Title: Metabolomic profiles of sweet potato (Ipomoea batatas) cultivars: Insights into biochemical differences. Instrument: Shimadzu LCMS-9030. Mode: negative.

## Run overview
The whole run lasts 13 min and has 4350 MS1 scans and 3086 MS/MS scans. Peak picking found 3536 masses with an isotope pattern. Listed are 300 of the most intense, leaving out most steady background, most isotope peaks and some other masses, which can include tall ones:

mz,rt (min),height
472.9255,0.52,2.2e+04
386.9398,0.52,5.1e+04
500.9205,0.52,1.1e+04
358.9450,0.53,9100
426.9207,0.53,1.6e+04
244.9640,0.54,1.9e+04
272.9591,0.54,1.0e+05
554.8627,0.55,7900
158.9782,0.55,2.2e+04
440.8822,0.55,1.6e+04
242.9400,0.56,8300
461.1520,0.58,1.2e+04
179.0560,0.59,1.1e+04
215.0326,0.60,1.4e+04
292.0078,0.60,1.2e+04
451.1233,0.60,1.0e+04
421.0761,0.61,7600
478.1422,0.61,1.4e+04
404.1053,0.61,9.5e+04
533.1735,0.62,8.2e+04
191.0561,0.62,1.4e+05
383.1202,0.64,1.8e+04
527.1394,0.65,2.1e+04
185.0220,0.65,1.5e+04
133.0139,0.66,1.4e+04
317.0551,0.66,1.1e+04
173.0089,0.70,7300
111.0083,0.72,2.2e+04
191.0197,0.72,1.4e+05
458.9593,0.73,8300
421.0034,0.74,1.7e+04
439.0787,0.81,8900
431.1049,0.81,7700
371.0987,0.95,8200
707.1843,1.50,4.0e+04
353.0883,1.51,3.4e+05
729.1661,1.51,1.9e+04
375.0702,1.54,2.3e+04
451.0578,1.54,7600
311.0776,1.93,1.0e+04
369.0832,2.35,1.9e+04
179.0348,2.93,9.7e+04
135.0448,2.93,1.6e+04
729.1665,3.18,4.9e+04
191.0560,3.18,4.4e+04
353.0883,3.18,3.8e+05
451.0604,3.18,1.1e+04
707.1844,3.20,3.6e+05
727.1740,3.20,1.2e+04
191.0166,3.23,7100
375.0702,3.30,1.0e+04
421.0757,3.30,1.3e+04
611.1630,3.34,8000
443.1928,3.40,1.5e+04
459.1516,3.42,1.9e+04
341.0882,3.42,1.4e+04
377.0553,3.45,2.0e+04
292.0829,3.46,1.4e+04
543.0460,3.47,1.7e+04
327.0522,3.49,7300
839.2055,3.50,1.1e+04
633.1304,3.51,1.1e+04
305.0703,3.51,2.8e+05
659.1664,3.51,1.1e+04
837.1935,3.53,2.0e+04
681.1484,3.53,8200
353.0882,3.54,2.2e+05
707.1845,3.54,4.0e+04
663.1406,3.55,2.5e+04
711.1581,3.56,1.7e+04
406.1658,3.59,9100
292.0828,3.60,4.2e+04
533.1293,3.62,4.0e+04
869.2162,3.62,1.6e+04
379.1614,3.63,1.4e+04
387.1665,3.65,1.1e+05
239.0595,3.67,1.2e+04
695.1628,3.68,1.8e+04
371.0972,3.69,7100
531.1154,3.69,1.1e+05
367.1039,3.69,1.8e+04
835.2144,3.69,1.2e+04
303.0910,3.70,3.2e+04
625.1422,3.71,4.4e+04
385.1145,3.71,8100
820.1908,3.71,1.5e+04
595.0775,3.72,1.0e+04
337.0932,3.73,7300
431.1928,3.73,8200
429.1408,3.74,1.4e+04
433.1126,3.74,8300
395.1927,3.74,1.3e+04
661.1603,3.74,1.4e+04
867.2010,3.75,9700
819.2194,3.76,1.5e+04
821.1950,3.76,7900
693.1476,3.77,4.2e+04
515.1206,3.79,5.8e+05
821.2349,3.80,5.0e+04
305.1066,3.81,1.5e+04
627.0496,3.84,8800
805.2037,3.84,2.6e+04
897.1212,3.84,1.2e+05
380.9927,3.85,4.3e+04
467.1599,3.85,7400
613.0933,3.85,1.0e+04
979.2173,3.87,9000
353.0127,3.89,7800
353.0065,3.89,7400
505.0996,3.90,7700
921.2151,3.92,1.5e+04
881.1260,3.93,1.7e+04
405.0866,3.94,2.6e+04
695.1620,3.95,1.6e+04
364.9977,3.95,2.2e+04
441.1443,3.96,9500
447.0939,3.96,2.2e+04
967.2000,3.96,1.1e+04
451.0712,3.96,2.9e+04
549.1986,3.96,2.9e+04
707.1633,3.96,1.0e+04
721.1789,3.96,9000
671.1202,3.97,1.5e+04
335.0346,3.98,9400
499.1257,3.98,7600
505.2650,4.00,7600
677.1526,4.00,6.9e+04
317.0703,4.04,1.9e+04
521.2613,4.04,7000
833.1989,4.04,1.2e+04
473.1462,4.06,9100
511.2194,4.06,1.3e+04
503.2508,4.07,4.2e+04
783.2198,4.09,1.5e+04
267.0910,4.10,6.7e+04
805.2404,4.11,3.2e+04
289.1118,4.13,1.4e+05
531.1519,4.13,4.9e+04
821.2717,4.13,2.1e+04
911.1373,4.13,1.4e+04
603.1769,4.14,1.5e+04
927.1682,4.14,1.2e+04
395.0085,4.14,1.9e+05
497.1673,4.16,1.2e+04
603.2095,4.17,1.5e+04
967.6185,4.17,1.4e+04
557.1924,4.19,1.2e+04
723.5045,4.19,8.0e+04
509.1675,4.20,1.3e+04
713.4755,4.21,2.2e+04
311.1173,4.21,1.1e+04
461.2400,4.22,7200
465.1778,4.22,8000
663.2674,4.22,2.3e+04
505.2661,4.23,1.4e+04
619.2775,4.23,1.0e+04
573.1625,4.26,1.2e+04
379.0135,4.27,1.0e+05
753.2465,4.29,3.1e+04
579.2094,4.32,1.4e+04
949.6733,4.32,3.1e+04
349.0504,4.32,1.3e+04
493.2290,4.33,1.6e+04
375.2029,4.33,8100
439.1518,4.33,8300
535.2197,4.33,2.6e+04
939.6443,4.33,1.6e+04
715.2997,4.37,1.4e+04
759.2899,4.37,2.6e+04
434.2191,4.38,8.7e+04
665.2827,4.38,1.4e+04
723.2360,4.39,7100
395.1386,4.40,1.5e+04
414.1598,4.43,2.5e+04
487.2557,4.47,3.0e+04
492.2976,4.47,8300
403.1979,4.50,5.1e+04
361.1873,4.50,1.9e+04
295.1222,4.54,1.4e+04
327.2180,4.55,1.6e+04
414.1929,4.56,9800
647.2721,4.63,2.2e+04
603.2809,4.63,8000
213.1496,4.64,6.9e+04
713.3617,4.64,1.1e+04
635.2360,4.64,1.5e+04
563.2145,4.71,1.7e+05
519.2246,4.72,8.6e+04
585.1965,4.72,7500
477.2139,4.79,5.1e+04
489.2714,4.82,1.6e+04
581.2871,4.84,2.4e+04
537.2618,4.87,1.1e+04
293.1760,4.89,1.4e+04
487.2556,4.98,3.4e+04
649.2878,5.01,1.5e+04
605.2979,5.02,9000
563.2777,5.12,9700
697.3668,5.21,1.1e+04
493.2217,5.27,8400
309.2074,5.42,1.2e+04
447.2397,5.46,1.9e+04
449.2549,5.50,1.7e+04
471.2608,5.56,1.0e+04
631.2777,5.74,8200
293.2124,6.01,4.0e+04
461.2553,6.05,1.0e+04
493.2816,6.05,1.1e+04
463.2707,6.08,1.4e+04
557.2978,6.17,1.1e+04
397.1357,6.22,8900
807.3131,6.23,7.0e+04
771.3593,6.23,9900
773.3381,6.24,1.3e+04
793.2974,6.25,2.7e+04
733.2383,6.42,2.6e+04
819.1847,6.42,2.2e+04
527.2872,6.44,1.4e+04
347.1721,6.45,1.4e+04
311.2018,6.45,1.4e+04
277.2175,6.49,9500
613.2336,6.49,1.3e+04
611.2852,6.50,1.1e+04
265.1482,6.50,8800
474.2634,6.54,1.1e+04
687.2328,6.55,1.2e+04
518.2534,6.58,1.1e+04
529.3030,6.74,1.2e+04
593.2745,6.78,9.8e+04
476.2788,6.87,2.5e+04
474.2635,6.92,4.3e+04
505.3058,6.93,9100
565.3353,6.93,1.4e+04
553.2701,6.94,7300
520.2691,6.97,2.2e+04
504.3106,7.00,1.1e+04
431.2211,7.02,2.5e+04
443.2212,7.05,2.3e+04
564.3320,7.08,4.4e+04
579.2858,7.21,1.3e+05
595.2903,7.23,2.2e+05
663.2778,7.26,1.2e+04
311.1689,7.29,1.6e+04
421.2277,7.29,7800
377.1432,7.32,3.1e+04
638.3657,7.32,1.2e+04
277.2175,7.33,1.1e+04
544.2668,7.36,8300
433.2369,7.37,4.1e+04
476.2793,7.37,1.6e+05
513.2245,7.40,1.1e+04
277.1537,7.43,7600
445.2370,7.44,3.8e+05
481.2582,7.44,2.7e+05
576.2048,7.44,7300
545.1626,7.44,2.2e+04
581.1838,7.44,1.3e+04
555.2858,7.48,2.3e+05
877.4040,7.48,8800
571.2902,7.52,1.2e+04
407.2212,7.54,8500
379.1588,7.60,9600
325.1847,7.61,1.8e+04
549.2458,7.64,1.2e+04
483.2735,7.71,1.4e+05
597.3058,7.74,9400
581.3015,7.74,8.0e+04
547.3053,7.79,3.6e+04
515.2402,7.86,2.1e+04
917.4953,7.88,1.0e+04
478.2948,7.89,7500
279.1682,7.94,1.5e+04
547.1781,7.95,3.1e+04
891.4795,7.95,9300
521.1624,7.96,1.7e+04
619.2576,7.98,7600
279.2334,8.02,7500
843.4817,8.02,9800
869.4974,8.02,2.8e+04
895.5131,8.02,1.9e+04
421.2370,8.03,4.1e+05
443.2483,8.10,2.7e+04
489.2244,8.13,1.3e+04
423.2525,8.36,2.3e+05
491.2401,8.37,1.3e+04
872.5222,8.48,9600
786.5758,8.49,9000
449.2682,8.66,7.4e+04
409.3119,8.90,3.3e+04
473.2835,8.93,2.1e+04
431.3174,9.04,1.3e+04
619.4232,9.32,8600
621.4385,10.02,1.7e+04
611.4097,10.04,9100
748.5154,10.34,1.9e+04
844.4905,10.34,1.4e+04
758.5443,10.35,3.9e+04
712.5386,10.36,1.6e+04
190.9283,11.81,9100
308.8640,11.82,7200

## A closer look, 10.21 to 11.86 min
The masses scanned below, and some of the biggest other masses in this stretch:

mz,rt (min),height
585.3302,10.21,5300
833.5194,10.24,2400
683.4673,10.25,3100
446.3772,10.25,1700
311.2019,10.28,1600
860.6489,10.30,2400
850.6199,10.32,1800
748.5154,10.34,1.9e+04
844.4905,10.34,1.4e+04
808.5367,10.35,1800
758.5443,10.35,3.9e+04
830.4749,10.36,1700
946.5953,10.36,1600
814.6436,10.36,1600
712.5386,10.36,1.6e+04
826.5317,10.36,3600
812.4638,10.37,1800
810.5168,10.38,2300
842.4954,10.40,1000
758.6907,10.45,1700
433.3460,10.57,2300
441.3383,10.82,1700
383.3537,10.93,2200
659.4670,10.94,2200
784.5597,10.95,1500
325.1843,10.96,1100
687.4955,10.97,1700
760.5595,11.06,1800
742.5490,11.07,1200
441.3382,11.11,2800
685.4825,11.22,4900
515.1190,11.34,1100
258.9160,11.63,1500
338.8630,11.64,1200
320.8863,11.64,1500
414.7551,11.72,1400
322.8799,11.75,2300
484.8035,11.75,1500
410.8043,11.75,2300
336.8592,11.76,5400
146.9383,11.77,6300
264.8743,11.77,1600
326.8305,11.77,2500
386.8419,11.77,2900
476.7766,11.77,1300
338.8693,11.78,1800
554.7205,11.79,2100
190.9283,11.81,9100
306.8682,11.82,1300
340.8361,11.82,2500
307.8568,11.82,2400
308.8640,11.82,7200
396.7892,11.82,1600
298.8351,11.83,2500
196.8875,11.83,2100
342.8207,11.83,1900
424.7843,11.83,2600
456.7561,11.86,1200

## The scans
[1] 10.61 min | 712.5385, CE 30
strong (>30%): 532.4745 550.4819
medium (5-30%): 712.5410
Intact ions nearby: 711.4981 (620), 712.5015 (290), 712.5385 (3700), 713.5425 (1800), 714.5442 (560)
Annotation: C40H74NO9-; most likely C40H75NO9 as [M-H]-. No structure assigned. Estimated probability 0.72. Class: Sphingolipids.
Fragment ions:
  m/z 532.4745 C34H62NO3-
  m/z 550.4819 C34H64NO4-
  m/z 712.5410 C40H74NO9- precursor

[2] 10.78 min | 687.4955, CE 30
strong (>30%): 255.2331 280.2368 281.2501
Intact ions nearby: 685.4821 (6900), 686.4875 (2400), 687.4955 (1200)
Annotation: [M-H]- of C38H73O8P; probably CCCCCCCCC=CCCCCCCCC(=O)OC(COC(=O)CCCCCCCCCCCCCCC)COP(=O)(O)OC or a near isomer. This scan alone may not settle the call. Estimated probability 0.75.
Fragment ions:
  m/z 255.2331 C16H31O2-
Structure candidates for C38H73O8P [M-H]-, most likely first:
  CCCCCCCCC=CCCCCCCCC(=O)OC(COC(=O)CCCCCCCCCCCCCCC)COP(=O)(O)OC: 0.31
  CCCCCCC=CCCCCCCCCCC(=O)OC(COC(=O)CCCCCCCCCCCCCCC)COP(=O)(O)OC: 0.13
  other: 0.56

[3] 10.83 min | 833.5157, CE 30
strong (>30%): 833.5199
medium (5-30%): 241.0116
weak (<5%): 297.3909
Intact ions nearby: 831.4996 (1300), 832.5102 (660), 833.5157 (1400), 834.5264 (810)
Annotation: C43H78O13P-; most likely C43H79O13P as [M-H]-. No structure assigned. This scan alone may not settle the call. Estimated probability 0.90.
Fragment ions:
  m/z 241.0116 C6H10O8P-
  m/z 833.5199 C43H78O13P- precursor

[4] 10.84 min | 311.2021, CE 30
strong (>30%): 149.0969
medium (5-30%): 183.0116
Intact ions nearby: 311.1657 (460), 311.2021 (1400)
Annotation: C21H27O2-; most likely C21H28O2 as [M-H]-. No structure assigned. Estimated probability 0.78. Class: Benzene and substituted derivatives.
Fragment ions:
  m/z 149.0969 C10H13O-
Structure candidates for C21H28O2 [M-H]-, most likely first:
  2-[(3,5-diethyl-2-hydroxyphenyl)methyl]-4,6-diethylphenol, CCc1cc(CC)c(O)c(Cc2cc(CC)cc(CC)c2O)c1: 0.10
  Cc1cc(Cc2cc(C)c(C(C)C)cc2O)c(O)cc1C(C)C: 0.07
  2-tert-butyl-6-[(3-tert-butyl-2-hydroxyphenyl)methyl]phenol, CC(C)(C)c1cccc(Cc2cccc(C(C)(C)C)c2O)c1O: 0.06
  4-tert-butyl-2-[(5-tert-butyl-2-hydroxyphenyl)methyl]phenol, CC(C)(C)c1ccc(O)c(Cc2cc(C(C)(C)C)ccc2O)c1: 0.06
  other: 0.71

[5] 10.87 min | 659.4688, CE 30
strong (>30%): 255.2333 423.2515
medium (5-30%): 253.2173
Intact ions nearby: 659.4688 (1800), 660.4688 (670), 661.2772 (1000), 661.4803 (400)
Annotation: Tentatively CCCCCCC=CCCCCCCCC(=O)OC(COC(=O)CCCCCCCCCCCCCCC)COP(=O)(O)OC or a related isomer (C36H69O8P, [M-H]-). Estimated probability 0.54. Class: Glycerophospholipids.
Fragment ions:
  m/z 253.2173 C16H29O2-
  m/z 255.2333 C16H31O2-
  m/z 423.2515 C20H40O7P-

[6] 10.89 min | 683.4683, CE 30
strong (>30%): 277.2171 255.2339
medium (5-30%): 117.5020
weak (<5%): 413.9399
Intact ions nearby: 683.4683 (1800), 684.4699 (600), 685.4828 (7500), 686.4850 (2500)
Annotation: [M-H]- of C38H69O8P; probably CCC=CCC=CCC=CCCCCCCCC(=O)OC(COC(=O)CCCCCCCCCCCCCCC)COP(=O)(O)OC or a near isomer. Estimated probability 0.81.
Fragment ions:
  m/z 277.2171 C18H29O2-
Structure candidates for C38H69O8P [M-H]-, most likely first:
  CCC=CCC=CCC=CCCCCCCCC(=O)OC(COC(=O)CCCCCCCCCCCCCCC)COP(=O)(O)OC: 0.28
  CCC=CCC=CCC=CCCCCCCCC(=O)OC(COC(=O)CCCCCCCCCCCCCC)COP(=O)(O)OCC: 0.04
  other: 0.68

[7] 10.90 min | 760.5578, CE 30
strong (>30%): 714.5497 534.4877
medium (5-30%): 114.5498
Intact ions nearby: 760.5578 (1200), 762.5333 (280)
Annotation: Composition C41H78NO11-; not identified further. Estimated probability 0.93. Class: Sphingolipids.
Fragment ions:
  m/z 534.4877 C34H64NO3-
  m/z 714.5497 C40H76NO9- loss of CH2O2

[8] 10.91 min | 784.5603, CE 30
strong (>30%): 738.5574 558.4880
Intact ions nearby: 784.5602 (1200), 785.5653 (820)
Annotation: Tentative composition C43H78NO11-. This scan alone may not settle the call.

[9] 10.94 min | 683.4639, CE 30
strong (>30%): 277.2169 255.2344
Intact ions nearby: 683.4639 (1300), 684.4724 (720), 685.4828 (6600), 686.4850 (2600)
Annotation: C38H68O8P-; most likely C38H69O8P as [M-H]-. No structure assigned. Estimated probability 0.98. Class: Glycerophospholipids.
Fragment ions:
  m/z 277.2169 C18H29O2-
Structure candidates for C38H69O8P [M-H]-, most likely first:
  CCCCCC=CCC=CCC=CCCCCC(=O)OC(COC(=O)CCCCCCCCCCCCCCC)COP(=O)(O)OC (in silico): 0.10
  CCC=CCC=CCC=CCCCCCCCC(=O)OCC(COP(=O)(O)OC)OC(=O)CCCCCCCCCCCCCCC (in silico): 0.07
  other: 0.83

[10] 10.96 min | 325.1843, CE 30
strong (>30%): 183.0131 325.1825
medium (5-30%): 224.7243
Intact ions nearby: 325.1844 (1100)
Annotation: Tentative composition C18H29O3S-. This scan alone may not settle the call.

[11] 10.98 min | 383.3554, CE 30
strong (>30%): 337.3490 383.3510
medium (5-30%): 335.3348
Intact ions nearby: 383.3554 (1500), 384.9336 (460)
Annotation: Composition C24H47O3-; not identified further. This scan alone may not settle the call.

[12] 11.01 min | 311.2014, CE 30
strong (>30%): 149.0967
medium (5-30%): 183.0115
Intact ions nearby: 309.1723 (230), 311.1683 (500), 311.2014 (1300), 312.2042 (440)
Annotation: C21H27O2-; most likely C21H28O2 as [M-H]-. No structure assigned. Estimated probability 0.78. Class: Benzene and substituted derivatives.
Fragment ions:
  m/z 149.0967 C10H13O-
Structure candidates for C21H28O2 [M-H]-, most likely first:
  2-[(3,5-diethyl-2-hydroxyphenyl)methyl]-4,6-diethylphenol, CCc1cc(CC)c(O)c(Cc2cc(CC)cc(CC)c2O)c1: 0.10
  Cc1cc(Cc2cc(C)c(C(C)C)cc2O)c(O)cc1C(C)C: 0.07
  2-tert-butyl-6-[(3-tert-butyl-2-hydroxyphenyl)methyl]phenol, CC(C)(C)c1cccc(Cc2cccc(C(C)(C)C)c2O)c1O: 0.06
  4-tert-butyl-2-[(5-tert-butyl-2-hydroxyphenyl)methyl]phenol, CC(C)(C)c1ccc(O)c(Cc2cc(C(C)(C)C)ccc2O)c1: 0.06
  other: 0.71

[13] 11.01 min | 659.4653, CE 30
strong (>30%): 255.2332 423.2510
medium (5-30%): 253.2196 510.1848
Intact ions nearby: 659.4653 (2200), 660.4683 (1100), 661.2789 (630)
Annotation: Tentatively CCCCCCC=CCCCCCCCC(=O)OC(COC(=O)CCCCCCCCCCCCCCC)COP(=O)(O)OC or a related isomer (C36H69O8P, [M-H]-). Estimated probability 0.54. Class: Glycerophospholipids.
Fragment ions:
  m/z 255.2332 C16H31O2-
  m/z 423.2510 C20H40O7P-

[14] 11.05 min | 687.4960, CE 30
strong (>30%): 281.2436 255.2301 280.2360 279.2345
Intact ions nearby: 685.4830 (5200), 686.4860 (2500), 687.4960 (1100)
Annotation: Tentative composition C38H72O8P-. This scan alone may not settle the call. Much of the strong signal is not assigned to this ion.

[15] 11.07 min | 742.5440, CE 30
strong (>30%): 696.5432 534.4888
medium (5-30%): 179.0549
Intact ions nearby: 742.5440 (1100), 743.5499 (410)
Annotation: C41H76NO10-; most likely C40H75NO8 as [M+HCOO]-. No structure assigned. Estimated probability 0.99.
Fragment ions:
  m/z 179.0549 C6H11O6-
  m/z 534.4888 C34H64NO3-
  m/z 696.5432 C40H74NO8- loss of CH2O2

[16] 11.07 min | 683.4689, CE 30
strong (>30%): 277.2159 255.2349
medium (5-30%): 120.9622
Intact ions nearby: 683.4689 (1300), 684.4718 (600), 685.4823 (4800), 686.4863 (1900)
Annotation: Tentatively CCC=CCC=CCC=CCCCCCCCC(=O)OC(COC(=O)CCCCCCCCCCCCCCC)COP(=O)(O)OC or a related isomer (C38H69O8P, [M-H]-). Estimated probability 0.53.
Fragment ions:
  m/z 277.2159 C18H29O2-
Structure candidates for C38H69O8P [M-H]-, most likely first:
  CCC=CCC=CCC=CCCCCCCCC(=O)OC(COC(=O)CCCCCCCCCCCCCCC)COP(=O)(O)OC: 0.16
  other: 0.84

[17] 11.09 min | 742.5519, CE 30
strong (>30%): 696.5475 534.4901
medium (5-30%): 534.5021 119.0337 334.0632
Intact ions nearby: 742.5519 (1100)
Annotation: Composition C41H76NO10-; not identified further. This scan alone may not settle the call.

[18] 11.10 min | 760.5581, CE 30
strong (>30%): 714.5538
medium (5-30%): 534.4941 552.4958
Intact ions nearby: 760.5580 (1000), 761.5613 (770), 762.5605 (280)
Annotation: Composition C41H78NO11-; not identified further. Estimated probability 1.00.
Fragment ions:
  m/z 714.5538 C40H76NO9- loss of CH2O2

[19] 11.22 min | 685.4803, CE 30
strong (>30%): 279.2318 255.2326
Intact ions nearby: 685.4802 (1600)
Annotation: C38H70O8P-; most likely C38H71O8P as [M-H]-. No structure assigned. Estimated probability 0.98.
Fragment ions:
  m/z 255.2326 C16H31O2-
  m/z 279.2318 C18H31O2-

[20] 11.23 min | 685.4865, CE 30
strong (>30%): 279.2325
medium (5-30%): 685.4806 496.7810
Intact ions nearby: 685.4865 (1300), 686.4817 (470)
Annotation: C38H70O8P-; most likely C38H71O8P as [M-H]-. No structure assigned. Estimated probability 0.87. Class: Glycerophospholipids. This scan alone may not settle the call.
Fragment ions:
  m/z 279.2325 C18H31O2-
  m/z 685.4806 C38H70O8P- precursor
Structure candidates for C38H71O8P [M-H]-, most likely first:
  CCCCCC=CCC=CCCCCCCCC(=O)OC(COC(=O)CCCCCCCCCCCCCCC)COP(=O)(O)OC: 0.25
  CCCCCC=CCC=CCCCCCCCC(=O)OCC(COP(=O)(O)OC)OC(=O)CCCCCCCCCCCCCCC (in silico): 0.03
  other: 0.72

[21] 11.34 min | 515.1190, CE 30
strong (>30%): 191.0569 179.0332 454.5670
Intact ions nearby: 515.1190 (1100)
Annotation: Composition C25H23O12-; not identified further. This scan alone may not settle the call.

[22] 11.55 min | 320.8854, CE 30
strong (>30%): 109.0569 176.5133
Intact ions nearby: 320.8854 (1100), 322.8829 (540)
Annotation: Reads as inorganic or metal-containing ion. This scan alone may not settle the call. Estimated probability 0.75.

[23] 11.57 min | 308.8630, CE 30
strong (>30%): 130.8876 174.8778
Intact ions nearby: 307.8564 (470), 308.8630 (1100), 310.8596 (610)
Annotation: Reads as inorganic or metal-containing ion. This scan alone may not settle the call. Estimated probability 0.78.

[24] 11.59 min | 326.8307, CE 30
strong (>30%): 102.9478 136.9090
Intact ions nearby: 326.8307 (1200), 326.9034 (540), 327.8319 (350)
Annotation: Reads as inorganic or metal-containing ion. This scan alone may not settle the call. Estimated probability 0.74.

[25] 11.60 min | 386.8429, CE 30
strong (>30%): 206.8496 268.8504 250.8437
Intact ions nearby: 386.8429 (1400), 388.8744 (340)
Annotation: Reads as inorganic or metal-containing ion. Estimated probability 0.80.

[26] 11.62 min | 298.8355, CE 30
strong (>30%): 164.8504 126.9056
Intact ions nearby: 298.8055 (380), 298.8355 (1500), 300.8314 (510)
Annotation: Reads as inorganic or metal-containing ion. This scan alone may not settle the call. Estimated probability 0.78.

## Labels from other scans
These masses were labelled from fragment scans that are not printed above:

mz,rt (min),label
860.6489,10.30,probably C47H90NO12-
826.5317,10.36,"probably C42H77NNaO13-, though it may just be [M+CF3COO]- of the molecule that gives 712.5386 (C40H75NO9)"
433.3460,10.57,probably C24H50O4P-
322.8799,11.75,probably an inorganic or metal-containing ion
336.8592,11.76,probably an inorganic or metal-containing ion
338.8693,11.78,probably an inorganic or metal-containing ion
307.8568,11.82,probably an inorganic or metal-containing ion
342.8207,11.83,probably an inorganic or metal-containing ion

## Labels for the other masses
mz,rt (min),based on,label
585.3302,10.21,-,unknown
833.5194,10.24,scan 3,probably C43H79O13P [M-H]-
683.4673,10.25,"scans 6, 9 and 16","likely CCC=CCC=CCC=CCCCCCCCC(=O)OC(COC(=O)CCCCCCCCCCCCCCC)COP(=O)(O)OC or an isomer, C38H69O8P [M-H]-"
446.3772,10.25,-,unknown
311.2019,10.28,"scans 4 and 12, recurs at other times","probably C21H28O2 [M-H]- (perhaps background, or a peak's tail)"
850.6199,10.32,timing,probably [M+Cl]- of the molecule that gives 860.6489 (C46H89NO10)
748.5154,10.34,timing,probably [M+Cl]- of the molecule that gives 712.5386 (C40H75NO9)
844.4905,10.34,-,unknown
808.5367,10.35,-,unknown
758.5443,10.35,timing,probably [M+HCOO]- of the molecule that gives 712.5386 (C40H75NO9)
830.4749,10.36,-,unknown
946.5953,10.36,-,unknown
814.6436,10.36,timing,probably [M-H]- of the molecule that gives 860.6489 (C46H89NO10)
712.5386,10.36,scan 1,probably C40H75NO9 [M-H]-
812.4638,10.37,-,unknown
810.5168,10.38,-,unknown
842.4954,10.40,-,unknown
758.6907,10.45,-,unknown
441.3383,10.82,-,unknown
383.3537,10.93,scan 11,probably C24H47O3-
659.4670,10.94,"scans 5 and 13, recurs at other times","tentatively CCCCCCC=CCCCCCCCC(=O)OC(COC(=O)CCCCCCCCCCCCCCC)COP(=O)(O)OC or an isomer, C36H69O8P [M-H]- (perhaps background, or a peak's tail)"
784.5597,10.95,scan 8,tentatively C43H78NO11-
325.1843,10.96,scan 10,tentatively C18H29O3S-
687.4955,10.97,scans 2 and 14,"likely CCCCCCCCC=CCCCCCCCC(=O)OC(COC(=O)CCCCCCCCCCCCCCC)COP(=O)(O)OC or an isomer, C38H73O8P [M-H]-"
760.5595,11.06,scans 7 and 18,C41H78NO11-
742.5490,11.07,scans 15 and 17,probably C40H75NO8 [M+HCOO]-
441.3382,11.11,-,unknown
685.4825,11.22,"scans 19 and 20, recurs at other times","probably C38H71O8P [M-H]- (perhaps background, or a peak's tail)"
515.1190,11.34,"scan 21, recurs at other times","probably C25H23O12- (perhaps background, or a peak's tail)"
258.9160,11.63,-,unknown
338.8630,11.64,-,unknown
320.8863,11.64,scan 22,probably an inorganic or metal-containing ion
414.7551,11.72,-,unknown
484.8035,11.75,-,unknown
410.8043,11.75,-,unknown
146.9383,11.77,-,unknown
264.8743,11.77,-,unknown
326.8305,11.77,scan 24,probably an inorganic or metal-containing ion
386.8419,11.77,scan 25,probably an inorganic or metal-containing ion
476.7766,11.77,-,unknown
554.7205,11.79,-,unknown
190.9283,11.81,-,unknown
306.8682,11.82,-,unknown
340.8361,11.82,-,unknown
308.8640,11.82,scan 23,probably an inorganic or metal-containing ion
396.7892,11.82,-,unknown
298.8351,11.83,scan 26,probably an inorganic or metal-containing ion
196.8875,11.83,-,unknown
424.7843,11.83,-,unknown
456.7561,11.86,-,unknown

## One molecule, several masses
- At 10.30 min, 3 masses probably come from one molecule, C46H89NO10: 860.6489 [M+HCOO]-, 814.6436 [M-H]- and 850.6199 [M+Cl]-.
- At 10.36 min, 3 masses probably come from one molecule, C40H75NO9: 712.5386 [M-H]-, 758.5443 [M+HCOO]- and 748.5154 [M+Cl]-.